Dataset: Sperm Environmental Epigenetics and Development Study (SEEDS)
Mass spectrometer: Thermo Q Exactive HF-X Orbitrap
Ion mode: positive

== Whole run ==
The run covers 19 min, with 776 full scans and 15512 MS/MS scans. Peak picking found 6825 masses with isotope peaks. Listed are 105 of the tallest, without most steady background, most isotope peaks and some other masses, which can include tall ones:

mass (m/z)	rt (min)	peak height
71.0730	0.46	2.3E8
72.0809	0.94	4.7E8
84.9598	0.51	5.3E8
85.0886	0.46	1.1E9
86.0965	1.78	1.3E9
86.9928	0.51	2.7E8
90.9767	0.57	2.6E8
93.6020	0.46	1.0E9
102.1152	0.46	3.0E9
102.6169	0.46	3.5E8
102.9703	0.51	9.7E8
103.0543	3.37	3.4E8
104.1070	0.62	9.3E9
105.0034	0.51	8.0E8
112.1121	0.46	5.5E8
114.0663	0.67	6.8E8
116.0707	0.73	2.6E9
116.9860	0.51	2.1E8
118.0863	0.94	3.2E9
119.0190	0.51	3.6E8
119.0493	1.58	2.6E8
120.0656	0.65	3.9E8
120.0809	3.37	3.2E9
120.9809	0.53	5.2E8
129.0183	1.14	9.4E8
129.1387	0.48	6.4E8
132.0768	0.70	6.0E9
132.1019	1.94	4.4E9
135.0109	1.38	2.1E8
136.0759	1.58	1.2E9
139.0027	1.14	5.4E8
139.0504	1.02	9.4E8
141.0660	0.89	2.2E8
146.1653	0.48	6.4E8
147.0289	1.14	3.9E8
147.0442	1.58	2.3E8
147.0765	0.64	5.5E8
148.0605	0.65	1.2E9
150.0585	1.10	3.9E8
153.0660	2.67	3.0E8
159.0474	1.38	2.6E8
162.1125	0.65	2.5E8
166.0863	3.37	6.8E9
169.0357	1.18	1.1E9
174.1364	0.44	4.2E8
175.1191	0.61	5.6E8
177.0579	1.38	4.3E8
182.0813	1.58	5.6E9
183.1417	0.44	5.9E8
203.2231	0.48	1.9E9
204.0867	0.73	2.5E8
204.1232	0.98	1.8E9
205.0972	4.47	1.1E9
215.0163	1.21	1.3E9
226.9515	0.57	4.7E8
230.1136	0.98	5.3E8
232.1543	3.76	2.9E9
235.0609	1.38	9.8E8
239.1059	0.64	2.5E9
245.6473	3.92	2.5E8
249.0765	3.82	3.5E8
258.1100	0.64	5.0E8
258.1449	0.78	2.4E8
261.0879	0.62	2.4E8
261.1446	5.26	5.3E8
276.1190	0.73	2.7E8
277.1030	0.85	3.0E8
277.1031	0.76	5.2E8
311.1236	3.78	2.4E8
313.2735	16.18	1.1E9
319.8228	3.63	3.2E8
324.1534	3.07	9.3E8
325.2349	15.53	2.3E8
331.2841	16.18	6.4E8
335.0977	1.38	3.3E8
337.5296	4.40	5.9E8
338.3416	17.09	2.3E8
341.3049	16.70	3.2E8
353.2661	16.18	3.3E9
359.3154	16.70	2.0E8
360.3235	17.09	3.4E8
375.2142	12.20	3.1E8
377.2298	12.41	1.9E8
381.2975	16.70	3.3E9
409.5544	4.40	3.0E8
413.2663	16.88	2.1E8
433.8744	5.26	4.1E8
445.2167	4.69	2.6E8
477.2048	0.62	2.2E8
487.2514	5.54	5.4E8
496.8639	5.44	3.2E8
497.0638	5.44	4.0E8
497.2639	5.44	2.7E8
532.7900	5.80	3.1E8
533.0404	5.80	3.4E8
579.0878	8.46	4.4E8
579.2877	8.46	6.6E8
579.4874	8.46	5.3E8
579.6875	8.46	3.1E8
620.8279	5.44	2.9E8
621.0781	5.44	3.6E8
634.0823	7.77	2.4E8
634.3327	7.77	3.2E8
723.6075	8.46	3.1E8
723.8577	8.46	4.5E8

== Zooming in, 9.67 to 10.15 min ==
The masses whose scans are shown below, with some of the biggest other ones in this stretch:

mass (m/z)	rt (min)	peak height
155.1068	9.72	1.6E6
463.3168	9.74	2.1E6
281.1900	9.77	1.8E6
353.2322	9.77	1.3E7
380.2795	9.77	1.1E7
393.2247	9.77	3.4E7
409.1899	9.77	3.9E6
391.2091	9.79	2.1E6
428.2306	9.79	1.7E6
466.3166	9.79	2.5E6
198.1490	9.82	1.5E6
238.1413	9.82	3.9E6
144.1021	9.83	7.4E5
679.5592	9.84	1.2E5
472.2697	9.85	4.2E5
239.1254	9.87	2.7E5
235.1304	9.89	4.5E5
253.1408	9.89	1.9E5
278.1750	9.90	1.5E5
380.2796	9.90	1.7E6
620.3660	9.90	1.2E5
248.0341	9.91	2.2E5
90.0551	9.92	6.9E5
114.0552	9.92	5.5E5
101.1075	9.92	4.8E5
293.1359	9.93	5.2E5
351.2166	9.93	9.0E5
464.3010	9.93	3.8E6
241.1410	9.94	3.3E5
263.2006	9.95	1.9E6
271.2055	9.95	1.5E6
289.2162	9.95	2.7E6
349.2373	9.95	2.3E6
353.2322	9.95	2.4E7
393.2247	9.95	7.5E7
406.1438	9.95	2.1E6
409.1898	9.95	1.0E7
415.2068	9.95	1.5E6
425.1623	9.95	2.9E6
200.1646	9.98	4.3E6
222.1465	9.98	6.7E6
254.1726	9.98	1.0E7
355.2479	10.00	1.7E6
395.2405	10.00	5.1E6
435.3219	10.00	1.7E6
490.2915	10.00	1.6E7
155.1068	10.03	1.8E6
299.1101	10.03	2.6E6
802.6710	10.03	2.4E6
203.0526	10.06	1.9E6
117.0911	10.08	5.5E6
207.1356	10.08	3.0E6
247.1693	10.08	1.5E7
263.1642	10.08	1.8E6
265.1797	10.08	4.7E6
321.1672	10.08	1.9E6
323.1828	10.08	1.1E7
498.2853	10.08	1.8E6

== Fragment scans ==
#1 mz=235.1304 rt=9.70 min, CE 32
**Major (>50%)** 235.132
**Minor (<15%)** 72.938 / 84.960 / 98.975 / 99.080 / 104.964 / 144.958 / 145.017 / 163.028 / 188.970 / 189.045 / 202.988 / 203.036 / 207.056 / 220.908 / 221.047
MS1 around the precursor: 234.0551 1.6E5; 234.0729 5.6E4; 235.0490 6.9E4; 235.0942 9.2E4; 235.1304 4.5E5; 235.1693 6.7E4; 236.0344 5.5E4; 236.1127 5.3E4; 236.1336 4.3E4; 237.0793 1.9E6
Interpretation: Ion formula C12H20NaO3+; adduct and structure open. This ion alone may not settle the call.

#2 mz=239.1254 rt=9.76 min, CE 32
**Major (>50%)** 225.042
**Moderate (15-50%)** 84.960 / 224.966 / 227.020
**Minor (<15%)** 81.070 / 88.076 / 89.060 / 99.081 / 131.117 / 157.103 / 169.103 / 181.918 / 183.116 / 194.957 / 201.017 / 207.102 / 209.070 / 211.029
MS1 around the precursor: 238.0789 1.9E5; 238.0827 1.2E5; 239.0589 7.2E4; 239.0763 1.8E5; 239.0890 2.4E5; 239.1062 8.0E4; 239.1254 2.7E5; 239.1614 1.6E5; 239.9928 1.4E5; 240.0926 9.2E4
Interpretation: Reads as siloxane background ion. Confidence 0.95. The spectrum may be mixed.

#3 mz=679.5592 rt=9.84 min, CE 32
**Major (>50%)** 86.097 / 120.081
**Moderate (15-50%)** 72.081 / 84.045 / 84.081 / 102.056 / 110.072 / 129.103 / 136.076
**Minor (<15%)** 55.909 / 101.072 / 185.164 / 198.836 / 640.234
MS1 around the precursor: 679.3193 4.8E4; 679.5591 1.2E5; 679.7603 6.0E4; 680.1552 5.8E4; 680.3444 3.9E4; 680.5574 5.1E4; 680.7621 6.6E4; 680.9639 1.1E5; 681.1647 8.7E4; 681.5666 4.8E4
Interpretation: Small ions: 136.076 C8H10NO+, 120.081 C8H10N+, 110.072 C5H8N3+, 86.097 C5H12N+, 84.081 C5H10N+, 84.045 C4H6NO+, 72.081 C4H10N+. Often a marker: 136.076 (tyrosine immonium), 120.081 (phenylalanine immonium), 110.072 (histidine immonium); isomers are possible. No formula scored well. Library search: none. The spectrum may be mixed.

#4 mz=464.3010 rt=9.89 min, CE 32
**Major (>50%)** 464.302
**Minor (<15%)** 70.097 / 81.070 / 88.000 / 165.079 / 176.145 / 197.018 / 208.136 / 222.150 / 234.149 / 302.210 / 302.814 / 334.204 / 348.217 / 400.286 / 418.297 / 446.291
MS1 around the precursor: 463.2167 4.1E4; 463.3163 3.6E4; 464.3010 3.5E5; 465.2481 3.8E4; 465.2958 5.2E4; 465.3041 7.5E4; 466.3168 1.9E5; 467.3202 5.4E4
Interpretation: Best ion formula, uncertain: C26H42NO6+. Confidence 0.51.
Annotated peaks: 464.302 C26H42NO6+ (precursor); 446.291 C26H40NO5+ (H2O lost); 400.286 C25H38NO3+ (CH2O2 + H2O lost); 348.217 C20H30NO4+; 234.149 C14H20NO2+; 222.150 C13H20NO2+; 165.079 C9H11NO2+•; 81.070 C6H9+

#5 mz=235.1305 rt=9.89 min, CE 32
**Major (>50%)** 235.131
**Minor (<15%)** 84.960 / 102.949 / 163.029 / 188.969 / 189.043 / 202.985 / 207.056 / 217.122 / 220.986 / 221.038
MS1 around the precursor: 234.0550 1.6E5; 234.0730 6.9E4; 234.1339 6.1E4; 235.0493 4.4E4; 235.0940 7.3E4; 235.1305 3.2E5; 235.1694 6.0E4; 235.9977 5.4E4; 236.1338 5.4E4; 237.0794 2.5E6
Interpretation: Ion formula C12H20NaO3+; adduct and structure open. This ion alone may not settle the call.

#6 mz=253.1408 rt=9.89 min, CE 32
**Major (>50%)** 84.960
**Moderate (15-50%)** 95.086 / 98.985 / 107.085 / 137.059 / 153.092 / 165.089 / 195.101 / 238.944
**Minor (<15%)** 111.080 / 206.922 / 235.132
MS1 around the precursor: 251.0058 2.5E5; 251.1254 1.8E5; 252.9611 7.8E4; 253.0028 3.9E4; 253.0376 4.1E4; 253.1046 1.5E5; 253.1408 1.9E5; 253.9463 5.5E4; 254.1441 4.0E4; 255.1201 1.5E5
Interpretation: Reads as inorganic or metal-containing ion. This scan alone may not settle the call. Confidence 0.78. The spectrum may be mixed.

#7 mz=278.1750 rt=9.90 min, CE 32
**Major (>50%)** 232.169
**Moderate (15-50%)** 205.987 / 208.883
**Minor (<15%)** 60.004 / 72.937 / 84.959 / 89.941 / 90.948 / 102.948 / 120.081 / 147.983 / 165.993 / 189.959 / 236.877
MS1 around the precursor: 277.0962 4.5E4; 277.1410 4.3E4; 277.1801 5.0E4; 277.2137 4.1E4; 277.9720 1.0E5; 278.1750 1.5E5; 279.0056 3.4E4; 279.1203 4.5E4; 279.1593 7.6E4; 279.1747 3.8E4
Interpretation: C16H24NO3+; most likely C16H23NO3 as [M+H]+. No structure assigned.

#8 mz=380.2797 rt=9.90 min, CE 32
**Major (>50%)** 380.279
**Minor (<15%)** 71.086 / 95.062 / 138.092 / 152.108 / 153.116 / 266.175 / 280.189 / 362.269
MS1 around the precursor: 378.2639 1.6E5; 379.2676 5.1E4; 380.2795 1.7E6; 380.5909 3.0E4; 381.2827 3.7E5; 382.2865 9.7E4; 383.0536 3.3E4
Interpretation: Best ion formula, uncertain: C22H38NO4+. Confidence 0.74.
Ranked candidates for C22H37NO4 [M+H]+: 0.19 CN=C(CC(C)C)C1=C(O)C(O)(C(=O)CCC(C)C)C(CCC(C)C)C1=O; 0.81 not listed
Annotated peaks: 380.279 C22H38NO4+ (precursor); 362.269 C22H36NO3+ (H2O lost); 266.175 C15H24NO3+; 152.108 C9H14NO+; 138.092 C8H12NO+; 71.086 C5H11+

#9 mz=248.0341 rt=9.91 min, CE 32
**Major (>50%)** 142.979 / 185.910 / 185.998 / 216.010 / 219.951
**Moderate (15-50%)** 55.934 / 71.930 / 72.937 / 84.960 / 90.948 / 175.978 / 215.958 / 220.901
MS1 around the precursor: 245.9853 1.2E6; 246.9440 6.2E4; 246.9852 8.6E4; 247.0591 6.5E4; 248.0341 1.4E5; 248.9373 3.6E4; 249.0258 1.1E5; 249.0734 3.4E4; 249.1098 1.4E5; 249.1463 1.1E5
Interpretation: Reads as inorganic or metal-containing ion. Confidence 0.80.

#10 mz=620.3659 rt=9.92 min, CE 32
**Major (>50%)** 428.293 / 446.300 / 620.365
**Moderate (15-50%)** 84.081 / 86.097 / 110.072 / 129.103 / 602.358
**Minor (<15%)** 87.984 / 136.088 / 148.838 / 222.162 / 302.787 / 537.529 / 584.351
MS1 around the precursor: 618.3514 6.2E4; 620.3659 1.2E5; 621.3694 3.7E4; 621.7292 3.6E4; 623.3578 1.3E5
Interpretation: Small ions: 129.103 C6H13N2O+, 110.072 C5H8N3+, 84.081 C5H10N+. Often a marker: 110.072 (histidine immonium), 84.081 (lysine or pipecolate immonium); isomers are possible. Tentative formulas, best first: C29H55N3O9P+, score 0.25. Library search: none.

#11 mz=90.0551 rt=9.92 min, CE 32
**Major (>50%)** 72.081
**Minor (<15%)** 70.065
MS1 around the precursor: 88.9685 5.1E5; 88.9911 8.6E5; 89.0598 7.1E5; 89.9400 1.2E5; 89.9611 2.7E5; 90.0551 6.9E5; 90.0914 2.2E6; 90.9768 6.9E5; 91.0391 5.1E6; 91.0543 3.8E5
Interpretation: Best ion formula, uncertain: C3H8NO2+. Much of the strong signal is not assigned to this ion. The spectrum may be mixed.

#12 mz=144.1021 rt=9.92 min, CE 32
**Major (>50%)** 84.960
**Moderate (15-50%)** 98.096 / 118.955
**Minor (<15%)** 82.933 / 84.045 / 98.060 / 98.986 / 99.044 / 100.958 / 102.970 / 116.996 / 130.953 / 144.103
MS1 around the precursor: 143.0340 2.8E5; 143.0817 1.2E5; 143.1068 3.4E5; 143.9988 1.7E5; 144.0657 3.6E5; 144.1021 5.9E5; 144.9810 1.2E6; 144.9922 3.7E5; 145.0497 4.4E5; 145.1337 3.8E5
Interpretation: Ion formula C7H14NO2+; adduct and structure open. Much of the strong signal is not assigned to this ion. The spectrum may be mixed.

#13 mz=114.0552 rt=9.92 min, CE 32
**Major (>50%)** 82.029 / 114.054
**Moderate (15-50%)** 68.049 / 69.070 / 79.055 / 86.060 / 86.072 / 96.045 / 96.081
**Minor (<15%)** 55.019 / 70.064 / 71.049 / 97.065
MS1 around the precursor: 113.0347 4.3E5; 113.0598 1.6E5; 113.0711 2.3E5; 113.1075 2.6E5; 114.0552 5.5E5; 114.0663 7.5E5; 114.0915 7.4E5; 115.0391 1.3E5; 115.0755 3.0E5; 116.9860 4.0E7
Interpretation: C5H8NO2+; most likely C5H7NO2 as [M+H]+. No structure assigned. Confidence 0.97.
Ranked candidates for C5H7NO2 [M+H]+: 0.12 N-Methylsuccinimide, CN1C(=O)CCC1=O; 0.88 not listed
Annotated peaks: 96.045 C5H6NO+ (H2O lost); 86.060 C4H8NO+ (CO lost); 82.029 C4H4NO+ (CH4O lost); 71.049 C4H7O+ (HNCO lost); 70.064 C4H8N+ (CO2 lost); 68.049 C4H6N+ (CH2O2 lost); 55.019 C3H3O+ (C2H5NO lost)

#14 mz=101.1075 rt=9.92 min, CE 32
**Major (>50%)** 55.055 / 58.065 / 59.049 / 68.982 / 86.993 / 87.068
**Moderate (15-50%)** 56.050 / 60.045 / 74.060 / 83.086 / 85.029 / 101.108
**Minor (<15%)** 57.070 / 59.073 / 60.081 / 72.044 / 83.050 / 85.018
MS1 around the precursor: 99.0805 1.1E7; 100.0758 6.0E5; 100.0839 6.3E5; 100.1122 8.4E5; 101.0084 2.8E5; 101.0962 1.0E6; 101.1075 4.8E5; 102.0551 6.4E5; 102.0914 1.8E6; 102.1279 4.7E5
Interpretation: Ion formula C5H13N2+; adduct and structure open. This ion alone may not settle the call. Much of the strong signal is not assigned to this ion. The spectrum may be mixed.

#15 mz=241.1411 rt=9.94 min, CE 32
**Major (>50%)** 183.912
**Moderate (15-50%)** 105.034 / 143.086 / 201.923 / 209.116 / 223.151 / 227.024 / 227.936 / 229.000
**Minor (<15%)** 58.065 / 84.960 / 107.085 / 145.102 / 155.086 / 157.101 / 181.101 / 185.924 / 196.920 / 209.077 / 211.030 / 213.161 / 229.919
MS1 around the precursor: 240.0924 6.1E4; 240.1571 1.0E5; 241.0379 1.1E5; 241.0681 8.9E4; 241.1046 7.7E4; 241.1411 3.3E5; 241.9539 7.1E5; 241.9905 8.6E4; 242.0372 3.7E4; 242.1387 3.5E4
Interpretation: Reads as inorganic or metal-containing ion. This scan alone may not settle the call. Confidence 0.78. The spectrum may be mixed.

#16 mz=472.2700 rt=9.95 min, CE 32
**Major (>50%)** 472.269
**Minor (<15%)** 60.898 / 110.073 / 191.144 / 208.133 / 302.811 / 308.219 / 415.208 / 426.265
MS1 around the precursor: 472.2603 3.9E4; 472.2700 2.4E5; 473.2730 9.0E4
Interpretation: Best ion formula, uncertain: C27H38NO6+. Confidence 0.71.
Ranked candidates for C27H37NO6 [M+H]+: 0.25 CCCCCCc1c(C)c2ccc(OCC(=O)NCC3CCC(C(=O)O)CC3)c(C)c2oc1=O; 0.75 not listed
Annotated peaks: 472.269 C27H38NO6+ (precursor); 426.265 C26H36NO4+ (CH2O2 lost); 208.133 C12H18NO2+; 191.144 C13H19O+

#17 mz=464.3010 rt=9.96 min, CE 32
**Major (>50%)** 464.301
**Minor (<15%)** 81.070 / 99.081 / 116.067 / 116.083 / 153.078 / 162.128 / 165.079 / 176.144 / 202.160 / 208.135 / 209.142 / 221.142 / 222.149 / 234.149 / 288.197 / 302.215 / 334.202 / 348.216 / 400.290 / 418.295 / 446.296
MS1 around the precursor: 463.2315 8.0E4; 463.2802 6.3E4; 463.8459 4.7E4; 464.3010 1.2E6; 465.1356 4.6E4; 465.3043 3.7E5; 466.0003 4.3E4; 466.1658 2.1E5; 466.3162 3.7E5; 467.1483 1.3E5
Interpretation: C26H42NO6+; most likely C26H41NO6 as [M+H]+. No structure assigned. Confidence 0.74.
Annotated peaks: 464.301 C26H42NO6+ (precursor); 418.295 C25H40NO4+ (CH2O2 lost); 348.216 C20H30NO4+; 334.202 C19H28NO4+; 288.197 C18H26NO2+; 234.149 C14H20NO2+; 222.149 C13H20NO2+; 221.142 C13H19NO2+•; 209.142 C12H19NO2+•; 202.160 C14H20N+; 176.144 C12H18N+; 165.079 C9H11NO2+•; 162.128 C11H16N+; 153.078 C8H11NO2+•; 99.081 C6H11O+; 81.070 C6H9+

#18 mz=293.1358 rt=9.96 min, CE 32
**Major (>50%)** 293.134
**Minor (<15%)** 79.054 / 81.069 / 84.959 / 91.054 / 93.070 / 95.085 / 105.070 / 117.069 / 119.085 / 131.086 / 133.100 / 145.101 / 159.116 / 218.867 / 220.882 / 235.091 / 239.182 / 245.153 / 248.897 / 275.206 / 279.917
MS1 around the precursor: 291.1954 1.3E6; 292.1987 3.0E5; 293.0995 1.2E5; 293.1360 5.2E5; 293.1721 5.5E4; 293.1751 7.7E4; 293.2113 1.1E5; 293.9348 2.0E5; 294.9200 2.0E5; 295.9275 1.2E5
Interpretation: Small ions: 131.086 C10H11+, 119.085 C9H11+, 105.070 C8H9+, 95.085 C7H11+, 93.070 C7H9+, 79.054 C6H7+. No formula scored well. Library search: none.

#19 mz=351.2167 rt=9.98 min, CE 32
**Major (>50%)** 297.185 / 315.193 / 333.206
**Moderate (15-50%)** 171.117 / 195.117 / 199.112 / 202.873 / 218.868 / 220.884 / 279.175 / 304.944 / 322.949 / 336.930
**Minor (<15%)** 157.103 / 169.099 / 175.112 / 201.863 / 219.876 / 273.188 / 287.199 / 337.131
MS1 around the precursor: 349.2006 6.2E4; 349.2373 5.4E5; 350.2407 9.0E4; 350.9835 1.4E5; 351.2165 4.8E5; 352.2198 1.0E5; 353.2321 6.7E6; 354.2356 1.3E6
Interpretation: C20H31O5+; most likely C20H30O5 as [M+H]+. No structure assigned.

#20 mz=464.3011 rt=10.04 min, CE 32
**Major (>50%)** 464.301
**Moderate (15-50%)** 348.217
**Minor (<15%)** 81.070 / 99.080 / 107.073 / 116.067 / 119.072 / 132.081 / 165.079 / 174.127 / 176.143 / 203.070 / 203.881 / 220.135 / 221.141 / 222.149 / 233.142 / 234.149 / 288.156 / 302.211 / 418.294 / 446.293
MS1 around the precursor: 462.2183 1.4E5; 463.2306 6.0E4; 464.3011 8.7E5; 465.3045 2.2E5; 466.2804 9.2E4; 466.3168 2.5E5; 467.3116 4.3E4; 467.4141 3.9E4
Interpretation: Ion formula C26H42NO6+; adduct and structure open. Confidence 0.97.
Annotated peaks: 464.301 C26H42NO6+ (precursor); 348.217 C20H30NO4+; 302.211 C19H28NO2+; 234.149 C14H20NO2+; 233.142 C14H19NO2+•; 222.149 C13H20NO2+; 221.141 C13H19NO2+•; 203.070 C12H11O3+; 176.143 C12H18N+; 165.079 C9H11NO2+•; 132.081 C9H10N+; 99.080 C6H11O+; 81.070 C6H9+

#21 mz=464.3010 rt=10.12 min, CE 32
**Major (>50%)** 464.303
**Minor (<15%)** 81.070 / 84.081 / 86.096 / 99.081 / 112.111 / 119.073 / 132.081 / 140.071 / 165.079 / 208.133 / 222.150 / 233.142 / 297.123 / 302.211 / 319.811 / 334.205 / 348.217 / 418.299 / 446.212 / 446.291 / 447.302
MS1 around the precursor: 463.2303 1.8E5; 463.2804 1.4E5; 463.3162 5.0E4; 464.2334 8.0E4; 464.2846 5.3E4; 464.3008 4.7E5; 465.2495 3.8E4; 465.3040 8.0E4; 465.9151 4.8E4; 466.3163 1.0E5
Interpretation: Ion formula C26H42NO6+; adduct and structure open. Confidence 0.97.
Annotated peaks: 464.303 C26H42NO6+ (precursor); 446.291 C26H40NO5+ (H2O lost); 348.217 C20H30NO4+; 302.211 C19H28NO2+; 222.150 C13H20NO2+; 208.133 C12H18NO2+; 165.079 C9H11NO2+•; 140.071 C7H10NO2+; 132.081 C9H10N+; 119.073 C8H9N+•; 112.111 C7H14N+; 99.081 C6H11O+; 86.096 C5H12N+; 84.081 C5H10N+; 81.070 C6H9+

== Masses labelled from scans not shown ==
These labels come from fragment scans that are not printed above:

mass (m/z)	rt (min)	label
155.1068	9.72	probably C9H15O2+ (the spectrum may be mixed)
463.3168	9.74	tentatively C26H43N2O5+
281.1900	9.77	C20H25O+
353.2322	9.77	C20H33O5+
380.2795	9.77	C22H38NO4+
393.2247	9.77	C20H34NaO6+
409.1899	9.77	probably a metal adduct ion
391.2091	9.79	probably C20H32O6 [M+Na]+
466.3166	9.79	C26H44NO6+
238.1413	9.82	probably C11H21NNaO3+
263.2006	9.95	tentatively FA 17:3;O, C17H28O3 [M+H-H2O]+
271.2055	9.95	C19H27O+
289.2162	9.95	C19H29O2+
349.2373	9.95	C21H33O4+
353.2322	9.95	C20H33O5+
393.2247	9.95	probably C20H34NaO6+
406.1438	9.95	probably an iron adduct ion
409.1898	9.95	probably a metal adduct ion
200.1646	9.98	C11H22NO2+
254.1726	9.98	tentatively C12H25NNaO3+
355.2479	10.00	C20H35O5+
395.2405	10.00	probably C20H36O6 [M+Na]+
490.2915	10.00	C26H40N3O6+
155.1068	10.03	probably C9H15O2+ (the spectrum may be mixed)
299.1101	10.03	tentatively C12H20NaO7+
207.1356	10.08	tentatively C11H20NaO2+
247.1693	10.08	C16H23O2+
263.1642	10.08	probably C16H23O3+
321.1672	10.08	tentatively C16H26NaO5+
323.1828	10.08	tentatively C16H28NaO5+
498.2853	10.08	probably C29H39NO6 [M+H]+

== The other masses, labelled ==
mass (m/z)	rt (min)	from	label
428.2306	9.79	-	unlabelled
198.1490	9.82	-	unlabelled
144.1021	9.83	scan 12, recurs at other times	probably C7H14NO2+ (the spectrum may be mixed) (perhaps background, or a peak's tail)
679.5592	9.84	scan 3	unlabelled
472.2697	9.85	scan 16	tentatively C27H38NO6+
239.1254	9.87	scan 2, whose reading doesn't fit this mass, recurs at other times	unlabelled (perhaps background, or a peak's tail)
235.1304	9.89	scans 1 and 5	probably C12H20NaO3+
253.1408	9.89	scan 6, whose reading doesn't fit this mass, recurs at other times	unlabelled (perhaps background, or a peak's tail)
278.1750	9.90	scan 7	probably C16H23NO3 [M+H]+
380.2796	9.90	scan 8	tentatively C22H38NO4+
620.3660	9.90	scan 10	unlabelled
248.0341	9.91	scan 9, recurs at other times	probably an inorganic or metal-containing ion (perhaps background, or a peak's tail)
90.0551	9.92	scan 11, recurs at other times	tentatively C3H8NO2+ (the spectrum may be mixed) (perhaps background, or a peak's tail)
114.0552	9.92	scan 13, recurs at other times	probably C5H7NO2 [M+H]+ (perhaps background, or a peak's tail)
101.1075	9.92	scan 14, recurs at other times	probably C5H13N2+ (the spectrum may be mixed) (perhaps background, or a peak's tail)
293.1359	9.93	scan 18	unlabelled
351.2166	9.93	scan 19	probably C20H30O5 [M+H]+
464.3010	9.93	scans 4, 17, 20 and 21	probably C26H41NO6 [M+H]+
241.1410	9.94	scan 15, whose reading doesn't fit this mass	unlabelled
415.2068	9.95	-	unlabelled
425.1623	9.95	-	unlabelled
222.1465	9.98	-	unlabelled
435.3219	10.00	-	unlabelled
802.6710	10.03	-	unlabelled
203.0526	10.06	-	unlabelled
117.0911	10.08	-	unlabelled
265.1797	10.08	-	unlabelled